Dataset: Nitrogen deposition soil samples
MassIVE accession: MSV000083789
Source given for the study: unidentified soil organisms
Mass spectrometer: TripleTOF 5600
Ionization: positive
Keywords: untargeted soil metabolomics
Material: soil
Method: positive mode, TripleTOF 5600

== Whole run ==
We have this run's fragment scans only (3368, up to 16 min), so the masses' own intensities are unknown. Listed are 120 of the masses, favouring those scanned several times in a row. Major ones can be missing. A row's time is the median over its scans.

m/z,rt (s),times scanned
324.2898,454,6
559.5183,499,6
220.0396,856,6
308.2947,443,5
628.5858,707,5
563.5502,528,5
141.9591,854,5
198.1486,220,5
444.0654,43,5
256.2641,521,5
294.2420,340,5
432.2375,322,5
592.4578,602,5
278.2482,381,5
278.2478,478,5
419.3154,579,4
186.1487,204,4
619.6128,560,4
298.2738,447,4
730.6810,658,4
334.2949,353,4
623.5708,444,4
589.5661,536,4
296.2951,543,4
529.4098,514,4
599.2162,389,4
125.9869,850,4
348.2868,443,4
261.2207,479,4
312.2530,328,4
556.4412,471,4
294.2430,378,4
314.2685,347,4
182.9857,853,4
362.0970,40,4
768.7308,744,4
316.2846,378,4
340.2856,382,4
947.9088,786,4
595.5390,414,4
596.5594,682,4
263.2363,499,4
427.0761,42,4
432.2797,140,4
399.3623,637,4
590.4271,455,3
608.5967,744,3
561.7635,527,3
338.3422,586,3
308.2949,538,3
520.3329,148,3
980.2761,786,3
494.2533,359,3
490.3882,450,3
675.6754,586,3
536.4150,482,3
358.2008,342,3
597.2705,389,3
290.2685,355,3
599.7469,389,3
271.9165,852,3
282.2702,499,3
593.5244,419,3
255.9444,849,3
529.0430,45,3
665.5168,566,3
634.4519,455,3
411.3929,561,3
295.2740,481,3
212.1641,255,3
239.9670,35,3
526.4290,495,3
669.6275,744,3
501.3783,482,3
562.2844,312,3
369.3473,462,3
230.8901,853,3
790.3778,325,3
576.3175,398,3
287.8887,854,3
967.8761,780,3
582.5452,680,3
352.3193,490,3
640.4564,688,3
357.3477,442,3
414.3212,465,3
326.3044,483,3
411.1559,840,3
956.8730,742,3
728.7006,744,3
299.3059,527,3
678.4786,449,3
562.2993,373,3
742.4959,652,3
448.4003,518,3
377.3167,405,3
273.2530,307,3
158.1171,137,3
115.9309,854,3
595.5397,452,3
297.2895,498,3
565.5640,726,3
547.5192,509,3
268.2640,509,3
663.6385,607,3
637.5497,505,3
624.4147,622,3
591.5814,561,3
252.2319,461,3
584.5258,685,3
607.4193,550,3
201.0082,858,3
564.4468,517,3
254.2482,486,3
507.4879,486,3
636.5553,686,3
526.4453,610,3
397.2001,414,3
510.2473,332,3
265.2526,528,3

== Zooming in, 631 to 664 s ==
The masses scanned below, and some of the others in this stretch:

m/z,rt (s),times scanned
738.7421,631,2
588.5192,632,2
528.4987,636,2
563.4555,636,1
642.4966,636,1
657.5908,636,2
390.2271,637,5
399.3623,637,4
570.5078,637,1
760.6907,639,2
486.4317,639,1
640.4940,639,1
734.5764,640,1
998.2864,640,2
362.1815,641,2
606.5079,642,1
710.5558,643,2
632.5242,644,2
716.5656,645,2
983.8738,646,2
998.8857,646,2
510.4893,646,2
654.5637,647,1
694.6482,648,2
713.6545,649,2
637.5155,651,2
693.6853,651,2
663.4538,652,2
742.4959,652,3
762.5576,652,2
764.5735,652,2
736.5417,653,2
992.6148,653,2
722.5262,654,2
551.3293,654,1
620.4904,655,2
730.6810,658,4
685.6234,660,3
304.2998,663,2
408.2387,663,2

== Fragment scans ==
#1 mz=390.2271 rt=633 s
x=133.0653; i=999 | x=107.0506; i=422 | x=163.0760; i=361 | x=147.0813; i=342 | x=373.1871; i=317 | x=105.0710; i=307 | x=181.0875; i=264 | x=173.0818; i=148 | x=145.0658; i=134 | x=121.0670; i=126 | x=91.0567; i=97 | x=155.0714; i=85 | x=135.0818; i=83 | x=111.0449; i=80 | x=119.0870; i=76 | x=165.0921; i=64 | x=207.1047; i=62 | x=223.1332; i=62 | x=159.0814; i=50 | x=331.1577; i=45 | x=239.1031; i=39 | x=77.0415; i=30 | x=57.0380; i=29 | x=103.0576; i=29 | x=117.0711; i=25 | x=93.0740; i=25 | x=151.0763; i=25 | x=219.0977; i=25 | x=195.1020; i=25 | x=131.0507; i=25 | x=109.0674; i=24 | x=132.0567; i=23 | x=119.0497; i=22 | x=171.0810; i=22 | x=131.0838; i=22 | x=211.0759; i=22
The ion is C22H32NO5+. Confidence 0.99.
Annotated peaks:
- 223.1332 = C13H19O3+
- 181.0875 = C10H13O3+
- 173.0818 = C8H13O4+
- 165.0921 = C10H13O2+
- 163.0760 = C10H11O2+
- 159.0814 = C11H11O+
- 155.0714 = C8H11O3+
- 147.0813 = C10H11O+
- 145.0658 = C10H9O+
- 135.0818 = C9H11O+
- 133.0653 = C9H9O+
- 119.0870 = C9H11+
- 111.0449 = C6H7O2+
- 107.0506 = C7H7O+
- 105.0710 = C8H9+

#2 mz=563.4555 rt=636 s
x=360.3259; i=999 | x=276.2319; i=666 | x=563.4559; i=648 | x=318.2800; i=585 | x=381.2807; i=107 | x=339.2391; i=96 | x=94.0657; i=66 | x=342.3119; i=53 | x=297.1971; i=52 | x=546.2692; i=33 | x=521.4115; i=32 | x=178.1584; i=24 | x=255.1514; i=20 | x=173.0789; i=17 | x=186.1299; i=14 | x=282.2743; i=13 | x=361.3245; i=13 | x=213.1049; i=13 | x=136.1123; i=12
Likely formula C37H58N2O2 ([M+H]+, ion C37H59N2O2+). Confidence 0.97.
Chance of each structure for C37H58N2O2 [M+H]+:
- CCCCCCCCCCCC(=O)N(C(=O)Nc1c(C(C)C)cccc1C(C)C)c1c(C(C)C)cccc1C(C)C (in silico), p=15%
- not listed, p=85%
Annotated peaks:
- 563.4559 = C37H59N2O2+ precursor
- 381.2807 = C26H37O2+
- 360.3259 = C24H42NO+
- 318.2800 = C21H36NO+
- 297.1971 = C19H25N2O+
- 276.2319 = C18H30NO+
- 94.0657 = C6H8N+

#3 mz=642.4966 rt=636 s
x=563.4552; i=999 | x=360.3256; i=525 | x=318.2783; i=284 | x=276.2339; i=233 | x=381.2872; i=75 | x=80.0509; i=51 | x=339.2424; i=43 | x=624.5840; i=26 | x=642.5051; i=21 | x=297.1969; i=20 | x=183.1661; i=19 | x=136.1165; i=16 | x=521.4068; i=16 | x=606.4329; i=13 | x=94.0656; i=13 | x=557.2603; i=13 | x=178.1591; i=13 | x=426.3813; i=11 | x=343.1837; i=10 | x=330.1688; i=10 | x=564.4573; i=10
Low-mass fragments fit 80.0509 C5H6N+. Formula candidates: C36H68NO8+, score 0.21.

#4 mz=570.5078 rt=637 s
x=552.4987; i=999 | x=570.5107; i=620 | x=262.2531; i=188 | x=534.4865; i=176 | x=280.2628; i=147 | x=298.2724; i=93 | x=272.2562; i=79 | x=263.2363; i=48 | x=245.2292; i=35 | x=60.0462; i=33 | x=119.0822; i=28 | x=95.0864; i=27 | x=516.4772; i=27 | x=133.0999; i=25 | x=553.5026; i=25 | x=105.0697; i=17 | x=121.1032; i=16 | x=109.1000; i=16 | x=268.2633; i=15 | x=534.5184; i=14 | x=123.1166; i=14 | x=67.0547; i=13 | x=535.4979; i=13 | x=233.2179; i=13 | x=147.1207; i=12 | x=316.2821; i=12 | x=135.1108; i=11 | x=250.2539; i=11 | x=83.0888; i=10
The ion is C34H68NO5+. Confidence 1.00.
Annotated peaks:
- 570.5107 = C34H68NO5+ precursor
- 552.4987 = C34H66NO4+ (H2O lost)
- 534.4865 = C34H64NO3+ (2 H2O lost)
- 298.2724 = C18H36NO2+
- 280.2628 = C18H34NO+
- 263.2363 = C18H31O+
- 262.2531 = C18H32N+

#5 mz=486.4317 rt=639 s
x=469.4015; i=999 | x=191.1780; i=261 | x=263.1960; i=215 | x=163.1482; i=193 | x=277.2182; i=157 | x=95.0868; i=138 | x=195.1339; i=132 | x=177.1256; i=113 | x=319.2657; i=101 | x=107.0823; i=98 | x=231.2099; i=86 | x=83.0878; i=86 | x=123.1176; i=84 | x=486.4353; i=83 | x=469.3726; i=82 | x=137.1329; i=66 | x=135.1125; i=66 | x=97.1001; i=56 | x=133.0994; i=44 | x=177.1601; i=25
The ion is C32H56NO2+. Confidence 0.92.
Annotated peaks:
- 486.4353 = C32H56NO2+ precursor
- 469.4015 = C32H53O2+ (NH3 lost)
- 319.2657 = C21H35O2+
- 277.2182 = C18H29O2+
- 231.2099 = C17H27+
- 163.1482 = C12H19+
- 137.1329 = C10H17+
- 123.1176 = C9H15+
- 97.1001 = C7H13+
- 95.0868 = C7H11+

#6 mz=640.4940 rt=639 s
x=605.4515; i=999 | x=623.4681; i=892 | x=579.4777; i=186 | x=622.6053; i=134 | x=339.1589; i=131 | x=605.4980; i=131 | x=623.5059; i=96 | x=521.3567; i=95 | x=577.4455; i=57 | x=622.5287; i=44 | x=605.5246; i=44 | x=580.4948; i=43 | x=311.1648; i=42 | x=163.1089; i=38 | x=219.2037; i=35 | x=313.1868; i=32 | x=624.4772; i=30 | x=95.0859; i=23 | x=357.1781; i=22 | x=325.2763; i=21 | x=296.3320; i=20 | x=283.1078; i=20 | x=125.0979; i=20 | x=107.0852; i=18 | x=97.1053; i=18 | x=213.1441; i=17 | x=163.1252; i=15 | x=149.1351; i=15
Formula only (level 4): C38H67NO5, [M+Na]+.
Annotated peaks:
- 623.4681 = C38H64NaO5+ (NH3 lost)
- 579.4777 = C37H64NaO3+ (CH3NO2 lost)

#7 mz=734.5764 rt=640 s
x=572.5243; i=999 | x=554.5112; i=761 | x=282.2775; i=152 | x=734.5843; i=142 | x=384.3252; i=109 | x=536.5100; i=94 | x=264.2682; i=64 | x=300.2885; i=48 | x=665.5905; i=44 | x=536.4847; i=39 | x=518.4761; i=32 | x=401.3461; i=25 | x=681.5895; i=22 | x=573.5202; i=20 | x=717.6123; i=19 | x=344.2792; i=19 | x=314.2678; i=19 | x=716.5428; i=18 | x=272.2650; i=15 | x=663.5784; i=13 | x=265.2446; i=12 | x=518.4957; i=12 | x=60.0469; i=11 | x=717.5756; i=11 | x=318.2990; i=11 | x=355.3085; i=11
Likely formula C40H79NO10 ([M+H]+, ion C40H80NO10+). Confidence 0.98.
Annotated peaks:
- 734.5843 = C40H80NO10+ precursor
- 572.5243 = C34H70NO5+
- 554.5112 = C34H68NO4+
- 384.3252 = C26H42NO+
- 300.2885 = C18H38NO2+
- 282.2775 = C18H36NO+
- 264.2682 = C18H34N+

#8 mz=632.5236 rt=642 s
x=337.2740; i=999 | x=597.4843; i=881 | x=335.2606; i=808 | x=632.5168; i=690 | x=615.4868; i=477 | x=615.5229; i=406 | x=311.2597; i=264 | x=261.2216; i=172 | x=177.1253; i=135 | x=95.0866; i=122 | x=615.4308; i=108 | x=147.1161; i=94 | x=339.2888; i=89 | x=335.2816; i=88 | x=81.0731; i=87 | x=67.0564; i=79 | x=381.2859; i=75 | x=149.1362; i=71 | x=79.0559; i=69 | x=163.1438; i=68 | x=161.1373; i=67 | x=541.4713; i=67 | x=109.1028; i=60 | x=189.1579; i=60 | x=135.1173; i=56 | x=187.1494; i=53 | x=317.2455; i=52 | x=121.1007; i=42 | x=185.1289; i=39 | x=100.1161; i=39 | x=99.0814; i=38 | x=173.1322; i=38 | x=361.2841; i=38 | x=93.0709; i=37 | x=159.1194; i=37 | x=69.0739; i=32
Precursor ion composition C39H70NO5+; no structure assigned.
Annotated peaks:
- 597.4843 = C39H65O4+ (H2O + NH3 lost)
- 339.2888 = C21H39O3+
- 337.2740 = C21H37O3+
- 335.2816 = C18H39O5+
- 335.2606 = C21H35O3+
- 317.2455 = C21H33O2+
- 311.2597 = C19H35O3+
- 261.2216 = C18H29O+
- 187.1494 = C14H19+
- 147.1161 = C11H15+
- 135.1173 = C10H15+
- 121.1007 = C9H13+
- 95.0866 = C7H11+

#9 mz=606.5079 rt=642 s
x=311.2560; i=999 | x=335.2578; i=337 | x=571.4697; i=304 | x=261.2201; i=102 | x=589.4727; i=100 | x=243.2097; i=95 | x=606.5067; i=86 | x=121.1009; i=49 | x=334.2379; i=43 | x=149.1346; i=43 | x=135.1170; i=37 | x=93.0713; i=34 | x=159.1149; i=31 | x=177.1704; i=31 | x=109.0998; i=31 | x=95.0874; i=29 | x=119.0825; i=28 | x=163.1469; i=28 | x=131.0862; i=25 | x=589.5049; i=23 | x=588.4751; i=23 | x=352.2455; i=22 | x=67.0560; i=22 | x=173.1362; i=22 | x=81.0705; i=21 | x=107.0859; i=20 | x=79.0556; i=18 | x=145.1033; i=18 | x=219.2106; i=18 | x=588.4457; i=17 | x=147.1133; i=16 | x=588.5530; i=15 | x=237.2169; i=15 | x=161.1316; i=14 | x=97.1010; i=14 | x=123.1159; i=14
DG 16:1_18:3, C37H64O5, [M+NH4]+; diacylglycerol by its class-specific fragments.
Annotated peaks:
- 606.5067 = C37H68NO5+ precursor
- 571.4697 = C37H63O4+ (H2O + NH3 lost)
- 335.2578 = C21H35O3+
- 334.2379 = C20H32NO3+
- 311.2560 = C19H35O3+
- 261.2201 = C18H29O+
- 243.2097 = C18H27+
- 121.1009 = C9H13+

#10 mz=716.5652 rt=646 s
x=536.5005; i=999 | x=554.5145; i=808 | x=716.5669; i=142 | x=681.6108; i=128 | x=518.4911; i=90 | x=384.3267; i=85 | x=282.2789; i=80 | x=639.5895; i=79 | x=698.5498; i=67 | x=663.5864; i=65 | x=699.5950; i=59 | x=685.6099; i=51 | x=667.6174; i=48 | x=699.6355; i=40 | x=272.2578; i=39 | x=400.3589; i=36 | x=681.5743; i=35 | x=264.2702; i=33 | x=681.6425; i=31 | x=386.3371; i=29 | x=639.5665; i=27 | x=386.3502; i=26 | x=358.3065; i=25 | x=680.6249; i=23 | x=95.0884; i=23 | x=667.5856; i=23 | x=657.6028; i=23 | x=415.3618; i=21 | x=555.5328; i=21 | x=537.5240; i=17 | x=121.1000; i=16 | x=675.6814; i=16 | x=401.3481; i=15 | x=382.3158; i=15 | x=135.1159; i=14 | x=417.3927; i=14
Likely formula C40H77NO9 ([M+H]+, ion C40H78NO9+). Confidence 0.95.
Annotated peaks:
- 716.5669 = C40H78NO9+ precursor
- 554.5145 = C34H68NO4+
- 536.5005 = C34H66NO3+
- 518.4911 = C34H64NO2+
- 384.3267 = C26H42NO+
- 282.2789 = C18H36NO+

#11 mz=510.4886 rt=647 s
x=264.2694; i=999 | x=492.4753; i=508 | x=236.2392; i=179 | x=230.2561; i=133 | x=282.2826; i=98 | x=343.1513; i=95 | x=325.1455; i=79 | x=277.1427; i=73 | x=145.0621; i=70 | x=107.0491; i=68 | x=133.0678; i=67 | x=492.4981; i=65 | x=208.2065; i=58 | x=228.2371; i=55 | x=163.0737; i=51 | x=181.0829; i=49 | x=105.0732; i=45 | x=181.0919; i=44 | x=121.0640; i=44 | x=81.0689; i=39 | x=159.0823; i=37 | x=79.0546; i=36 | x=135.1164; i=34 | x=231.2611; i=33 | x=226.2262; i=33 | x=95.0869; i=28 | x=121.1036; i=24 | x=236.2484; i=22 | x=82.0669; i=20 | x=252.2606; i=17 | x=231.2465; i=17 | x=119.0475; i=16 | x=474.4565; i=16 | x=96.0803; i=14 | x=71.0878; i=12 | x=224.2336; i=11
ceramide; Cer 18:1;O2/14:0; C32H63NO3; [M+H]+.
Annotated peaks:
- 492.4753 = C32H62NO2+ (H2O lost)
- 264.2694 = C18H34N+
- 236.2392 = C16H30N+
- 208.2065 = C14H26N+
- 121.0640 = C8H9O+
- 107.0491 = C7H7O+

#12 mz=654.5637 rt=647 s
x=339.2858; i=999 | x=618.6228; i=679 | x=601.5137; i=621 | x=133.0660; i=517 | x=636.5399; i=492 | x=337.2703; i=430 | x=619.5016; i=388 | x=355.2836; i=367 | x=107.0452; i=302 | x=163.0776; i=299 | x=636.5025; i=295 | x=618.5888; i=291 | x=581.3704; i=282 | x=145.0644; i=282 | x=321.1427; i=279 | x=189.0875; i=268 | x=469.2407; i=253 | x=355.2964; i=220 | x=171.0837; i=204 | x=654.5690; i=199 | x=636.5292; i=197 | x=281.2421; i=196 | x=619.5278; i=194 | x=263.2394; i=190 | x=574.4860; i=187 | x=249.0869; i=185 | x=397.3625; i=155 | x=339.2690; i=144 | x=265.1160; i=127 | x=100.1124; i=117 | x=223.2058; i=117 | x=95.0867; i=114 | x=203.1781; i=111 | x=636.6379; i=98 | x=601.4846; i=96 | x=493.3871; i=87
Tentative composition C39H76NO6+.

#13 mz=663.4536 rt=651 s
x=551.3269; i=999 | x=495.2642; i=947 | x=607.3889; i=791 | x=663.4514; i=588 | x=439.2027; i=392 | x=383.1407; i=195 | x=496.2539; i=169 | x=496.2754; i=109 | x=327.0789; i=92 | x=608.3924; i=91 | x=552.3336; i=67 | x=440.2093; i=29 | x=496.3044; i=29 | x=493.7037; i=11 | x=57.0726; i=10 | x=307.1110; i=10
Putatively Tris(2,4-di-tert-butylphenyl)phosphate (C42H63O4P, [M+H]+): CC(C)(C)c1ccc(OP(=O)(Oc2ccc(C(C)(C)C)cc2C(C)(C)C)Oc2ccc(C(C)(C)C)cc2C(C)(C)C)c(C(C)(C)C)c1.
Annotated peaks:
- 663.4514 = C42H64O4P+ precursor
- 607.3889 = C38H56O4P+ (C4H8 lost)
- 551.3269 = C34H48O4P+
- 495.2642 = C30H40O4P+
- 439.2027 = C26H32O4P+
- 383.1407 = C22H24O4P+

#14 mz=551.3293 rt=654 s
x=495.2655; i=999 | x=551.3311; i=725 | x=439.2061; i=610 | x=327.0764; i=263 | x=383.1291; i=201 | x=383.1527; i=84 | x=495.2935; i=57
Likely formula C34H47O4P ([M+H]+, ion C34H48O4P+). Confidence 0.73.
Chance of each structure for C34H47O4P [M+H]+:
- bis(2,4-ditert-butylphenyl) phenyl phosphate, CC(C)(C)c1ccc(OP(=O)(Oc2ccccc2)Oc2ccc(C(C)(C)C)cc2C(C)(C)C)c(C(C)(C)C)c1, p=28%
- CC(C)(C)c1ccc(OP(=O)(Oc2ccc(C(C)(C)C)cc2)Oc2ccc(C(C)(C)C)cc2C(C)(C)C)cc1 (in silico), p=3%
- not listed, p=69%
Annotated peaks:
- 551.3311 = C34H48O4P+ precursor
- 495.2655 = C30H40O4P+ (C4H8 lost)
- 439.2061 = C26H32O4P+
- 327.0764 = C18H16O4P+

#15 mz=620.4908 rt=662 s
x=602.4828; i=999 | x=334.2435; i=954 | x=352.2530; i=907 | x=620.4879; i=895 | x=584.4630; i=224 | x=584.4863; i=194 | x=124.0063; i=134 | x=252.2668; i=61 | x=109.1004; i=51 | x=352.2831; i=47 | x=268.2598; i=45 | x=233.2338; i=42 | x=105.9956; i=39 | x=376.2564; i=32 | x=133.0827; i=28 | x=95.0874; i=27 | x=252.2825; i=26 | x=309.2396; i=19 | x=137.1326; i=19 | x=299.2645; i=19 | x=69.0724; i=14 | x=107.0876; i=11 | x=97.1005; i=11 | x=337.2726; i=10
Likely formula C34H69NO6S ([M+H]+, ion C34H70NO6S+). Confidence 0.97.
Chance of each structure for C34H69NO6S [M+H]+:
- Sulfobacin A, CC(C)CCCCCCCCCCCC(O)CC(=O)NC(CS(=O)(=O)O)C(O)CCCCCCCCCCCC(C)C, p=43%
- CCCCCCCCCCCCCCCC(O)C(=O)NC(CS(=O)(=O)O)C(O)CCCCCCCCCCCCCC, p=17%
- CC(C)CCCCCCCCCCCCC(O)C(=O)NC(CS(=O)(=O)O)C(O)CCCCCCCCCCCC(C)C (in silico), p=5%
- not listed, p=35%
Annotated peaks:
- 620.4879 = C34H70NO6S+ precursor
- 602.4828 = C34H68NO5S+ (H2O lost)
- 584.4863 = C34H66NO6+
- 352.2530 = C17H38NO4S+
- 334.2435 = C17H36NO3S+
- 124.0063 = C2H6NO3S+
- 109.1004 = C8H13+

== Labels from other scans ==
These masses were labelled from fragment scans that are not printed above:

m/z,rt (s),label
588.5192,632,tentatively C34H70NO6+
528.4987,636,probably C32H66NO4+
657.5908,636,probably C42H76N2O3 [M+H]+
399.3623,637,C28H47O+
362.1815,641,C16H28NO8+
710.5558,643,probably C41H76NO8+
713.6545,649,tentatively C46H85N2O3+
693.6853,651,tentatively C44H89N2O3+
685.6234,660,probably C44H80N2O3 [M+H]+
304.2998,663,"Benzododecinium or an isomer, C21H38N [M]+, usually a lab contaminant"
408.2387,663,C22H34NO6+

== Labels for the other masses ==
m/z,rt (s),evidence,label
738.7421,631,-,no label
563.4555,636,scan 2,probably C37H58N2O2 [M+H]+
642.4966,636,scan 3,no label
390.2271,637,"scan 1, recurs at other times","C22H32NO5+ (perhaps background, or a peak's tail)"
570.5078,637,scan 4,C34H68NO5+
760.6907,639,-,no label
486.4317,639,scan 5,C32H56NO2+
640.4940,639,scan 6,probably C38H67NO5 [M+Na]+
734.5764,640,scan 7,probably C40H79NO10 [M+H]+
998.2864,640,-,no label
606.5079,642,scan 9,"DG 16:1_18:3, C37H64O5 [M+NH4]+"
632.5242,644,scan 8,C39H70NO5+
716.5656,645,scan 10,probably C40H77NO9 [M+H]+
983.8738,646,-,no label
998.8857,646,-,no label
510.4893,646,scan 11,"Cer 18:1;O2/14:0, C32H63NO3 [M+H]+"
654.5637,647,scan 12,tentatively C39H76NO6+
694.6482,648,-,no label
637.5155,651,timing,probably [M+NH4]+ of the molecule that gives 620.4904 (C34H69NO6S)
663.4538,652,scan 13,"putatively Tris(2,4-di-tert-butylphenyl)phosphate, C42H63O4P [M+H]+, usually a lab contaminant"
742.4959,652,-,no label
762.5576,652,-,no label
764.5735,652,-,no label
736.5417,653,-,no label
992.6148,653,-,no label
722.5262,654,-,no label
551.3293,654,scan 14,probably C34H47O4P [M+H]+
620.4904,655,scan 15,probably C34H69NO6S [M+H]+
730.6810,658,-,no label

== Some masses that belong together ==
- At 655 s, 2 masses probably come from one molecule, C34H69NO6S: 620.4904 [M+H]+ and 637.5155 [M+NH4]+.